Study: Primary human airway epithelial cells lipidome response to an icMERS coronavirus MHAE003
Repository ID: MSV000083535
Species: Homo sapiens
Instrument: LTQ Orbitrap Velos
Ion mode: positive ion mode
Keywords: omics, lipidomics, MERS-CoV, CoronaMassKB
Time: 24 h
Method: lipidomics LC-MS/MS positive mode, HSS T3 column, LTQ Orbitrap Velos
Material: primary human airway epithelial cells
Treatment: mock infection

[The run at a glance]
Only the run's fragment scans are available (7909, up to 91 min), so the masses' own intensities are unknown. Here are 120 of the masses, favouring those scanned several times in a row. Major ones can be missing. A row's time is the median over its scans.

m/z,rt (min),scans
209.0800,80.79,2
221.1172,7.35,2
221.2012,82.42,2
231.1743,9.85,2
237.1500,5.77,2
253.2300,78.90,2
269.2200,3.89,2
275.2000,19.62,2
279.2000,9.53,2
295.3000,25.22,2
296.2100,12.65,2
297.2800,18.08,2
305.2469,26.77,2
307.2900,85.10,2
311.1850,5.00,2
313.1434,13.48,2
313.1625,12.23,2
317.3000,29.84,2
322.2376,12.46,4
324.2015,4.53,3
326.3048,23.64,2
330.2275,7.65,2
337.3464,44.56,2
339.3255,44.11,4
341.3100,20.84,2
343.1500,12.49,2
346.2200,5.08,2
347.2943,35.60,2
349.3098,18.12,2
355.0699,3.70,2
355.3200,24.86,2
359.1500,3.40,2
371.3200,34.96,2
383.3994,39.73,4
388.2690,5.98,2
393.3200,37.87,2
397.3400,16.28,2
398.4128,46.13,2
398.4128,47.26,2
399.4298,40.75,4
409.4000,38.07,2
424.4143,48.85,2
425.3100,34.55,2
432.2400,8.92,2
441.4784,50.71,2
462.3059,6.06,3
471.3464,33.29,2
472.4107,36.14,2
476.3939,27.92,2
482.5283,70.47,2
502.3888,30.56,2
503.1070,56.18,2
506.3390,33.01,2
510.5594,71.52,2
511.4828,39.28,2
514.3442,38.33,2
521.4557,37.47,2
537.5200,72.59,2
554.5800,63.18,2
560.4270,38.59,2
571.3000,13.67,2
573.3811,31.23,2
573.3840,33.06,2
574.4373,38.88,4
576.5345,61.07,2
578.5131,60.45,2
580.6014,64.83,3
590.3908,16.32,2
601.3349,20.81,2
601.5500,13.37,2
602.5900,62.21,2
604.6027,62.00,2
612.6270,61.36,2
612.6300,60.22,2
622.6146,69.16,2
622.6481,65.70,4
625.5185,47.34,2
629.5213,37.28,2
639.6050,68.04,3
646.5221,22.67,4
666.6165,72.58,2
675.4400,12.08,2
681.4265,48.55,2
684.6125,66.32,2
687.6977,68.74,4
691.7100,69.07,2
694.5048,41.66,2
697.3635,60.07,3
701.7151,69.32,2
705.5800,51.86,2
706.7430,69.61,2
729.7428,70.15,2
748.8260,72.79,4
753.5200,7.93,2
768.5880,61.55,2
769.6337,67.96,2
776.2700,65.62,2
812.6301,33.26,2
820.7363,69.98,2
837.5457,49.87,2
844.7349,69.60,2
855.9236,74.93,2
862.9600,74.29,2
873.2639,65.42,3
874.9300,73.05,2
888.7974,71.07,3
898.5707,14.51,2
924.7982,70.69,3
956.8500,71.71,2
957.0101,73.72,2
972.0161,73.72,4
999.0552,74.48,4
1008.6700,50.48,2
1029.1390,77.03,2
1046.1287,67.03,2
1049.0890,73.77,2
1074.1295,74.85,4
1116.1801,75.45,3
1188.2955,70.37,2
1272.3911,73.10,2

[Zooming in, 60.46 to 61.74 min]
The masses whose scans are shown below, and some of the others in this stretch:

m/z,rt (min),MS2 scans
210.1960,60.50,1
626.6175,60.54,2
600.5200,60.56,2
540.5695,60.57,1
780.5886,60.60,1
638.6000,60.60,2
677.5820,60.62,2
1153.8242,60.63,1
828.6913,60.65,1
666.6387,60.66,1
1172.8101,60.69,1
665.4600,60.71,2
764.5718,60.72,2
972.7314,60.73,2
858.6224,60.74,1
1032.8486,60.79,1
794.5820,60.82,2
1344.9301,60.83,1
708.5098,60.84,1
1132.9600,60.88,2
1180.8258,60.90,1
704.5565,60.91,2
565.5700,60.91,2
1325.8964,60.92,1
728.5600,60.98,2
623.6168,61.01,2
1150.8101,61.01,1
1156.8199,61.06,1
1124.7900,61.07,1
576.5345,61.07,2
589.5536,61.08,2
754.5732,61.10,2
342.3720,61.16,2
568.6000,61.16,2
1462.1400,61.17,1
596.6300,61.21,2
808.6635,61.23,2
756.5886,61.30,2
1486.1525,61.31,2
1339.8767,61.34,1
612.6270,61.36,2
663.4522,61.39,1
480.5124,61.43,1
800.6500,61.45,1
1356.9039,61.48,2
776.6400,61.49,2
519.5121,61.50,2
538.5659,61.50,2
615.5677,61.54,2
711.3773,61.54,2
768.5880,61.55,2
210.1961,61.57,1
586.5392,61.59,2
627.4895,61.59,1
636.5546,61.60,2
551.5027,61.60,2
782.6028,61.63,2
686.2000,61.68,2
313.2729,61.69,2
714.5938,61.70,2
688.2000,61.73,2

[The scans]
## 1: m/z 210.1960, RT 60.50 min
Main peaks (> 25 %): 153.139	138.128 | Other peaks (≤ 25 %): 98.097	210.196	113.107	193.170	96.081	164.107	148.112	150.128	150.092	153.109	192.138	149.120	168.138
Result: Ion C12H24N3+, likely [M+H]+ of C12H23N3; structure open.
Assigned peaks: 96.081: C6H10N+; 98.097: C6H12N+; 113.107: C6H13N2+ (loss of C6H11N); 138.128: C9H16N+ (loss of C3H8N2); 150.128: C10H16N+ (loss of C2H8N2); 153.139: C9H17N2+ (loss of C3H7N); 193.170: C12H21N2+ (loss of NH3); 210.196: C12H24N3+ precursor

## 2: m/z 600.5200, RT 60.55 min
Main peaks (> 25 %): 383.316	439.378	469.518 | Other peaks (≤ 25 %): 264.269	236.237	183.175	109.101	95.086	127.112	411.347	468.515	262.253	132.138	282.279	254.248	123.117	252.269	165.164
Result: [M+NH4]+ of TG 32:0, C35H66O6 (rule-based lipid annotation).
Assigned peaks: 95.086: C7H11+; 109.101: C8H13+; 127.112: C8H15O+; 132.138: C7H18NO+; 183.175: C12H23O+; 236.237: C16H30N+; 262.253: C18H32N+; 264.269: C18H34N+; 383.316: C23H43O4+; 411.347: C25H47O4+; 439.378: C27H51O4+; 468.515: C31H66NO+

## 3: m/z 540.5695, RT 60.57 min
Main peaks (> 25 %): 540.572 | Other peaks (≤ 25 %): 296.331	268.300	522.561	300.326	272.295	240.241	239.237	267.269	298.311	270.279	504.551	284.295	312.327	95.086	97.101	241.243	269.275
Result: Ion C35H74NO2+, likely [M+H]+ of C35H73NO2; structure open.
Assigned peaks: 239.237: C16H31O+; 267.269: C18H35O+; 268.300: C18H38N+; 270.279: C17H36NO+; 272.295: C17H38NO+; 284.295: C18H38NO+; 296.331: C20H42N+; 298.311: C19H40NO+; 300.326: C19H42NO+; 312.327: C20H42NO+; 504.551: C35H70N+ (loss of 2 H2O); 522.561: C35H72NO+ (loss of H2O); 540.572: C35H74NO2+ precursor

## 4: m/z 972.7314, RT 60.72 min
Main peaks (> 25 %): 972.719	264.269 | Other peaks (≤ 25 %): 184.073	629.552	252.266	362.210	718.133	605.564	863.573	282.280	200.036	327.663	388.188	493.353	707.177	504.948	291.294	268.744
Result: Lipid Hex2Cer 42:2;O2 (C54H101NO13, [M+H]+); chains and positions are not fixed.
Assigned peaks: 264.269: C18H34N+; 282.280: C18H36NO+; 362.210: C24H28NO2+; 493.353: C29H49O6+; 629.552: C41H73O4+

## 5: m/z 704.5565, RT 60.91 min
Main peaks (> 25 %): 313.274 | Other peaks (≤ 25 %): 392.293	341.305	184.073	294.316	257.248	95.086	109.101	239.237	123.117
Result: PE O-34:1, C39H78NO7P, [M+H]+ (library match). Class: ether phosphatidylethanolamine.
Assigned peaks: 95.086: C7H11+; 109.101: C8H13+; 123.117: C9H15+; 184.073: C5H15NO4P+; 239.237: C16H31O+; 257.248: C16H33O2+; 294.316: C20H40N+; 313.274: C19H37O3+; 341.305: C21H41O3+; 392.293: C20H43NO4P+

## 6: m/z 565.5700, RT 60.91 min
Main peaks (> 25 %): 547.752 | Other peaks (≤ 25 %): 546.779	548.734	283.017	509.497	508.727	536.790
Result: Composition C36H73N2O2+; not identified further. A better scan would help confirm this. Some main peaks are unassigned, so the spectrum may be mixed.

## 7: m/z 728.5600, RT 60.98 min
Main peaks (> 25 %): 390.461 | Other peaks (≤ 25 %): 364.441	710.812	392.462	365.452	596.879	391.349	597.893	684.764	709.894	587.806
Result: Composition C41H79NO7P+; not identified further. A better scan would help confirm this. Some main peaks are unassigned, so the spectrum may be mixed.

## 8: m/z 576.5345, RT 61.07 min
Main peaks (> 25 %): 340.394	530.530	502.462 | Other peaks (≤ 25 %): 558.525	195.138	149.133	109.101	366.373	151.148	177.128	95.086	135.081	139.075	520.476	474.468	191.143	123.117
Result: Ion C37H70NO3+, likely [M+H]+ of C37H69NO3; structure open.
Assigned peaks: 109.101: C8H13+; 149.133: C11H17+; 195.138: C12H19O2+; 340.394: C23H50N+; 366.373: C24H48NO+; 502.462: C33H60NO2+ (loss of C4H10O); 530.530: C36H68NO+ (loss of CH2O2); 558.525: C37H68NO2+ (loss of H2O)

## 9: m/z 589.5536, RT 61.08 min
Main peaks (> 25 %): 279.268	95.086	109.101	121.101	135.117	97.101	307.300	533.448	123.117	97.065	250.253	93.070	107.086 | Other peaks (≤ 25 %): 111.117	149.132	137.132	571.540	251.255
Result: Ion C39H73O3+, likely [M+H]+ of C39H72O3; structure open.
Assigned peaks: 93.070: C7H9+; 95.086: C7H11+; 97.065: C6H9O+; 97.101: C7H13+; 107.086: C8H11+; 109.101: C8H13+; 111.117: C8H15+; 121.101: C9H13+; 123.117: C9H15+; 135.117: C10H15+; 137.132: C10H17+; 149.132: C11H17+; 279.268: C19H35O+; 307.300: C21H39O+

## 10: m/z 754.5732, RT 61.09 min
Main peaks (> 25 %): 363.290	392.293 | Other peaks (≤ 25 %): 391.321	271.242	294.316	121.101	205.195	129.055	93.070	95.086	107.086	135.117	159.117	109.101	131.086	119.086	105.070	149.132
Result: Composition C43H81NO7P+; not identified further. Likely class: Glycerophospholipids.
Assigned peaks: 93.070: C7H9+; 95.086: C7H11+; 105.070: C8H9+; 107.086: C8H11+; 109.101: C8H13+; 119.086: C9H11+; 121.101: C9H13+; 129.055: C6H9O3+; 131.086: C10H11+; 135.117: C10H15+; 149.132: C11H17+; 159.117: C12H15+; 205.195: C15H25+; 271.242: C20H31+; 294.316: C20H40N+; 363.290: C23H39O3+; 391.321: C25H43O3+

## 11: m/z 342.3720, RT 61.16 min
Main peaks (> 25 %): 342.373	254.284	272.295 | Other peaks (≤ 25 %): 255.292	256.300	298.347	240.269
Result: Composition C22H48NO+; not identified further.
Assigned peaks: 254.284: C17H36N+ (loss of C5H12O); 256.300: C17H38N+ (loss of C5H10O); 272.295: C17H38NO+ (loss of C5H10); 342.373: C22H48NO+ precursor

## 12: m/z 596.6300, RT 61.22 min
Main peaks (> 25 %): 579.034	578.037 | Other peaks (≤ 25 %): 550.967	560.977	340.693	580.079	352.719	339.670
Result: Tentative composition C39H82NO2+. A better scan would help confirm this.

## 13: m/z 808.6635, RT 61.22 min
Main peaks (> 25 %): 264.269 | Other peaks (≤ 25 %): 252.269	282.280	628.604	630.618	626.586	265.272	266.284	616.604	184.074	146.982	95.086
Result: The fragments point to hexosylceramide: HexCer 18:1;O2/24:2, C48H89NO8, [M+H]+.
Assigned peaks: 252.269: C17H34N+; 264.269: C18H34N+; 282.280: C18H36NO+; 628.604: C42H78NO2+; 630.618: C42H80NO2+

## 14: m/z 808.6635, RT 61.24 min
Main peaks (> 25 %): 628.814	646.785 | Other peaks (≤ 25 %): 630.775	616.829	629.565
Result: Composition C48H90NO8+; not identified further. A better scan would help confirm this. Some main peaks are unassigned, so the spectrum may be mixed.

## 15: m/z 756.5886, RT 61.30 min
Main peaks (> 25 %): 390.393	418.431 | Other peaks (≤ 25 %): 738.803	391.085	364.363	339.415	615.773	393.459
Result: Composition C43H83NO7P+; not identified further. A better scan would help confirm this. Some main peaks are unassigned, so the spectrum may be mixed.

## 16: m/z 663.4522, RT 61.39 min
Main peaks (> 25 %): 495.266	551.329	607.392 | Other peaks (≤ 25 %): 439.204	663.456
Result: Level 2: Tris(2,4-di-tert-butylphenyl)phosphate | C42H63O4P | [M+H]+ | CC(C)(C)c1ccc(OP(=O)(Oc2ccc(C(C)(C)C)cc2C(C)(C)C)Oc2ccc(C(C)(C)C)cc2C(C)(C)C)c(C(C)(C)C)c1. Compound class: Organic phosphoric acids and derivatives.
Assigned peaks: 439.204: C26H32O4P+; 495.266: C30H40O4P+; 551.329: C34H48O4P+; 607.392: C38H56O4P+ (loss of C4H8); 663.456: C42H64O4P+ precursor

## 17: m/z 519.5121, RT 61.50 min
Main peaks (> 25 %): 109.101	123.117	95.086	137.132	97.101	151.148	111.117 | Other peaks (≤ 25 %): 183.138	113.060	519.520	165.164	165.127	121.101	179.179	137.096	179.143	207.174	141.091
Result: Tentative composition C35H67O2+.
Assigned peaks: 95.086: C7H11+; 97.101: C7H13+; 109.101: C8H13+; 111.117: C8H15+; 113.060: C6H9O2+; 121.101: C9H13+; 123.117: C9H15+; 137.096: C9H13O+; 137.132: C10H17+; 141.091: C8H13O2+; 151.148: C11H19+; 165.127: C11H17O+; 165.164: C12H21+; 179.143: C12H19O+; 179.179: C13H23+; 183.138: C11H19O2+; 207.174: C14H23O+; 519.520: C35H67O2+ precursor

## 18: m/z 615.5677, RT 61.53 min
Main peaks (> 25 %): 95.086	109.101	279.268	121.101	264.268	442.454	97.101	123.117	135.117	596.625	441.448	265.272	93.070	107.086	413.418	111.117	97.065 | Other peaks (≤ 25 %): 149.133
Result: Formula candidates: C41H75O3+ 0.79. If right, neutral C41H74O3, [M+H]+. Under C41H75O3+: assigned ions: 441.448 C32H57+, 279.268 C19H35O+, 149.133 C11H17+, 135.117 C10H15+, 123.117 C9H15+, 121.101 C9H13+, 111.117 C8H15+, 109.101 C8H13+, 107.086 C8H11+, 97.101 C7H13+, 97.065 C6H9O+, 95.086 C7H11+, 93.070 C7H9+.

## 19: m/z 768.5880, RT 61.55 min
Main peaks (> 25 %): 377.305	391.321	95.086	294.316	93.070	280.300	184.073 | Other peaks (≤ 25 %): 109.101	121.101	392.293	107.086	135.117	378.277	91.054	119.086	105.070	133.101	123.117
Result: Composition C44H83NO7P+; not identified further. Likely class: Glycerophospholipids.
Assigned peaks: 91.054: C7H7+; 93.070: C7H9+; 95.086: C7H11+; 105.070: C8H9+; 107.086: C8H11+; 109.101: C8H13+; 119.086: C9H11+; 121.101: C9H13+; 123.117: C9H15+; 133.101: C10H13+; 135.117: C10H15+; 184.073: C5H15NO4P+; 280.300: C19H38N+; 294.316: C20H40N+; 377.305: C24H41O3+; 391.321: C25H43O3+

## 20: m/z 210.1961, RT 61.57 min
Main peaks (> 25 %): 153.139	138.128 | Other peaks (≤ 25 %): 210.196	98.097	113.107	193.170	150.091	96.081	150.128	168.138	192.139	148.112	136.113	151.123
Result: Ion C12H24N3+, likely [M+H]+ of C12H23N3; structure open.
Assigned peaks: 98.097: C6H12N+; 113.107: C6H13N2+ (loss of C6H11N); 138.128: C9H16N+ (loss of C3H8N2); 153.139: C9H17N2+ (loss of C3H7N); 193.170: C12H21N2+ (loss of NH3); 210.196: C12H24N3+ precursor

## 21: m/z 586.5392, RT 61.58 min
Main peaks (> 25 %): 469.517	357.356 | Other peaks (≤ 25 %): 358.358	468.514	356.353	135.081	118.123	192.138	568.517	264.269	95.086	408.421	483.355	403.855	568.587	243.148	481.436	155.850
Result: Tentative composition C35H72NO5+.

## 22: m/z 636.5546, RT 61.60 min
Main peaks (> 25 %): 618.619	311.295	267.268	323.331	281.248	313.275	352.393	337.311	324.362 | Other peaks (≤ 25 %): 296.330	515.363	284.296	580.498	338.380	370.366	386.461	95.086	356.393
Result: Tentative composition C39H74NO5+.
Assigned peaks: 95.086: C7H11+; 267.268: C18H35O+; 281.248: C18H33O2+; 284.296: C18H38NO+; 296.330: C20H42N+; 311.295: C20H39O2+; 313.275: C19H37O3+; 323.331: C22H43O+; 324.362: C22H46N+; 337.311: C22H41O2+; 338.380: C23H48N+; 352.393: C24H50N+; 580.498: C35H66NO5+ (loss of C4H8)

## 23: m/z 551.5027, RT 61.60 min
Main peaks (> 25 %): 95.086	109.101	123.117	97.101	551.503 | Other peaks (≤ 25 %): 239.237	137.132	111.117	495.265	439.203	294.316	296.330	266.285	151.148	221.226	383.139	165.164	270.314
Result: Composition C35H67O4+; not identified further. Likely class: Glycerolipids.
Assigned peaks: 95.086: C7H11+; 97.101: C7H13+; 109.101: C8H13+; 111.117: C8H15+; 123.117: C9H15+; 137.132: C10H17+; 151.148: C11H19+; 239.237: C16H31O+; 551.503: C35H67O4+ precursor

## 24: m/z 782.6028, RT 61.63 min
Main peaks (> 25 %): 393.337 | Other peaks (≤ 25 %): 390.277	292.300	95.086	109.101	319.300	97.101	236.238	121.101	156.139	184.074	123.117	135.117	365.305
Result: Ion C45H85NO7P+, likely [M+H]+ of C45H84NO7P; structure open. Likely class: Glycerophospholipids.
Assigned peaks: 95.086: C7H11+; 109.101: C8H13+; 292.300: C20H38N+; 319.300: C22H39O+; 393.337: C25H45O3+

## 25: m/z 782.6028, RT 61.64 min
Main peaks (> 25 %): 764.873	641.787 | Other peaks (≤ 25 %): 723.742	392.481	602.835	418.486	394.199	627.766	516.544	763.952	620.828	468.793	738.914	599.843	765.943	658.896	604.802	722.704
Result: Tentative composition C45H85NO7P+. A better scan would help confirm this. Some main peaks are unassigned, so the spectrum may be mixed.

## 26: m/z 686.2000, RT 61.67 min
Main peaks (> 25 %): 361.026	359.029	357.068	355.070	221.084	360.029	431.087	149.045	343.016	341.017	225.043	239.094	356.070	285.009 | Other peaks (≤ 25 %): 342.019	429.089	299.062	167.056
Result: Reads as siloxane background ion.

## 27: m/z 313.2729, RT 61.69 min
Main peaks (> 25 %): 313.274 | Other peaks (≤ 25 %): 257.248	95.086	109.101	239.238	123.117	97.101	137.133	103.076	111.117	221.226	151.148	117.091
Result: Composition C19H37O3+; not identified further. Likely class: Glycerolipids.
Assigned peaks: 95.086: C7H11+; 97.101: C7H13+; 103.076: C5H11O2+; 109.101: C8H13+; 111.117: C8H15+; 117.091: C6H13O2+; 123.117: C9H15+; 137.133: C10H17+; 151.148: C11H19+; 221.226: C16H29+ (loss of C3H8O3); 239.238: C16H31O+ (loss of C3H6O2); 257.248: C16H33O2+ (loss of C3H4O); 313.274: C19H37O3+ precursor

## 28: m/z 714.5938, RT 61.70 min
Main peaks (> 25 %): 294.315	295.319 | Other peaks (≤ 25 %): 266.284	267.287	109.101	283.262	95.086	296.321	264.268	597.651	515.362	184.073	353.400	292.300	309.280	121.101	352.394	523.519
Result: Low-mass fragments fit 109.101 C8H13+, 95.086 C7H11+.

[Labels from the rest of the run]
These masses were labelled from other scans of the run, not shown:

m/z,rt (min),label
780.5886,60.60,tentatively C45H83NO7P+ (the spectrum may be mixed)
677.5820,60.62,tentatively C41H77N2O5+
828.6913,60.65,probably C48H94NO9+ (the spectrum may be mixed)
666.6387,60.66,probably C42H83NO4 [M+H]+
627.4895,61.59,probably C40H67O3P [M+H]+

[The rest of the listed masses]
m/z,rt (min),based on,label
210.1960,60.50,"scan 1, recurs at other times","probably C12H23N3 [M+H]+ (perhaps background, or a peak's tail)"
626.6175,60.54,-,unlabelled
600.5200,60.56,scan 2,"TG 32:0, C35H66O6 [M+NH4]+"
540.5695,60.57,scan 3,probably C35H73NO2 [M+H]+
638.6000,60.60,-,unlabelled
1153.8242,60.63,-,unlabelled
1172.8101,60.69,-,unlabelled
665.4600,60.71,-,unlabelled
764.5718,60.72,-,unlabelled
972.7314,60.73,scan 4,"Hex2Cer 42:2;O2, C54H101NO13 [M+H]+"
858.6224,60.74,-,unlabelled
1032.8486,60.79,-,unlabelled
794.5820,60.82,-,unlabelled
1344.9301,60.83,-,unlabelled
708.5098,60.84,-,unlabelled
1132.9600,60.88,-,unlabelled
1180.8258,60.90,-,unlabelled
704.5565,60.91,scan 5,"putatively PE O-34:1, C39H78NO7P [M+H]+"
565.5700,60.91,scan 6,probably C36H73N2O2+ (the spectrum may be mixed)
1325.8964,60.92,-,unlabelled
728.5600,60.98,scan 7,probably C41H79NO7P+ (the spectrum may be mixed)
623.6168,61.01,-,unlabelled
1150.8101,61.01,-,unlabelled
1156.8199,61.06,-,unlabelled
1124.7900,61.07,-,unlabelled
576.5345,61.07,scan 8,probably C37H69NO3 [M+H]+
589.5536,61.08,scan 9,probably C39H72O3 [M+H]+
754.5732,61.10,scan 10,C43H81NO7P+
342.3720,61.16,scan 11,C22H48NO+
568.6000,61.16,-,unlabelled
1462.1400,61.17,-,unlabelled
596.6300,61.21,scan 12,tentatively C39H82NO2+
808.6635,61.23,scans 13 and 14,"HexCer 18:1;O2/24:2, C48H89NO8 [M+H]+"
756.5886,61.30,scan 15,probably C43H83NO7P+ (the spectrum may be mixed)
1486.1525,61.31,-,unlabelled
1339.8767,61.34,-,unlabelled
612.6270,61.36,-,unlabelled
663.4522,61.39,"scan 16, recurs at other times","putatively Tris(2,4-di-tert-butylphenyl)phosphate, C42H63O4P [M+H]+, usually a lab contaminant (perhaps background, or a peak's tail)"
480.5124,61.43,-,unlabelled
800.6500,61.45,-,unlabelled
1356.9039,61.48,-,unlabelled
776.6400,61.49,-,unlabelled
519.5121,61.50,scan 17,tentatively C35H67O2+
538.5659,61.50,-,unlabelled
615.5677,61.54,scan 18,unlabelled
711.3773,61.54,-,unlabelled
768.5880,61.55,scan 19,C44H83NO7P+
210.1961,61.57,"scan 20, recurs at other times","probably C12H23N3 [M+H]+ (perhaps background, or a peak's tail)"
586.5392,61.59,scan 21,tentatively C35H72NO5+
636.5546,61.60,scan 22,tentatively C39H74NO5+
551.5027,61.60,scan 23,C35H67O4+
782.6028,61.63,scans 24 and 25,probably C45H84NO7P [M+H]+
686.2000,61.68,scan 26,probably a siloxane background ion
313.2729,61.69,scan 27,C19H37O3+
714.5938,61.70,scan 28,unlabelled
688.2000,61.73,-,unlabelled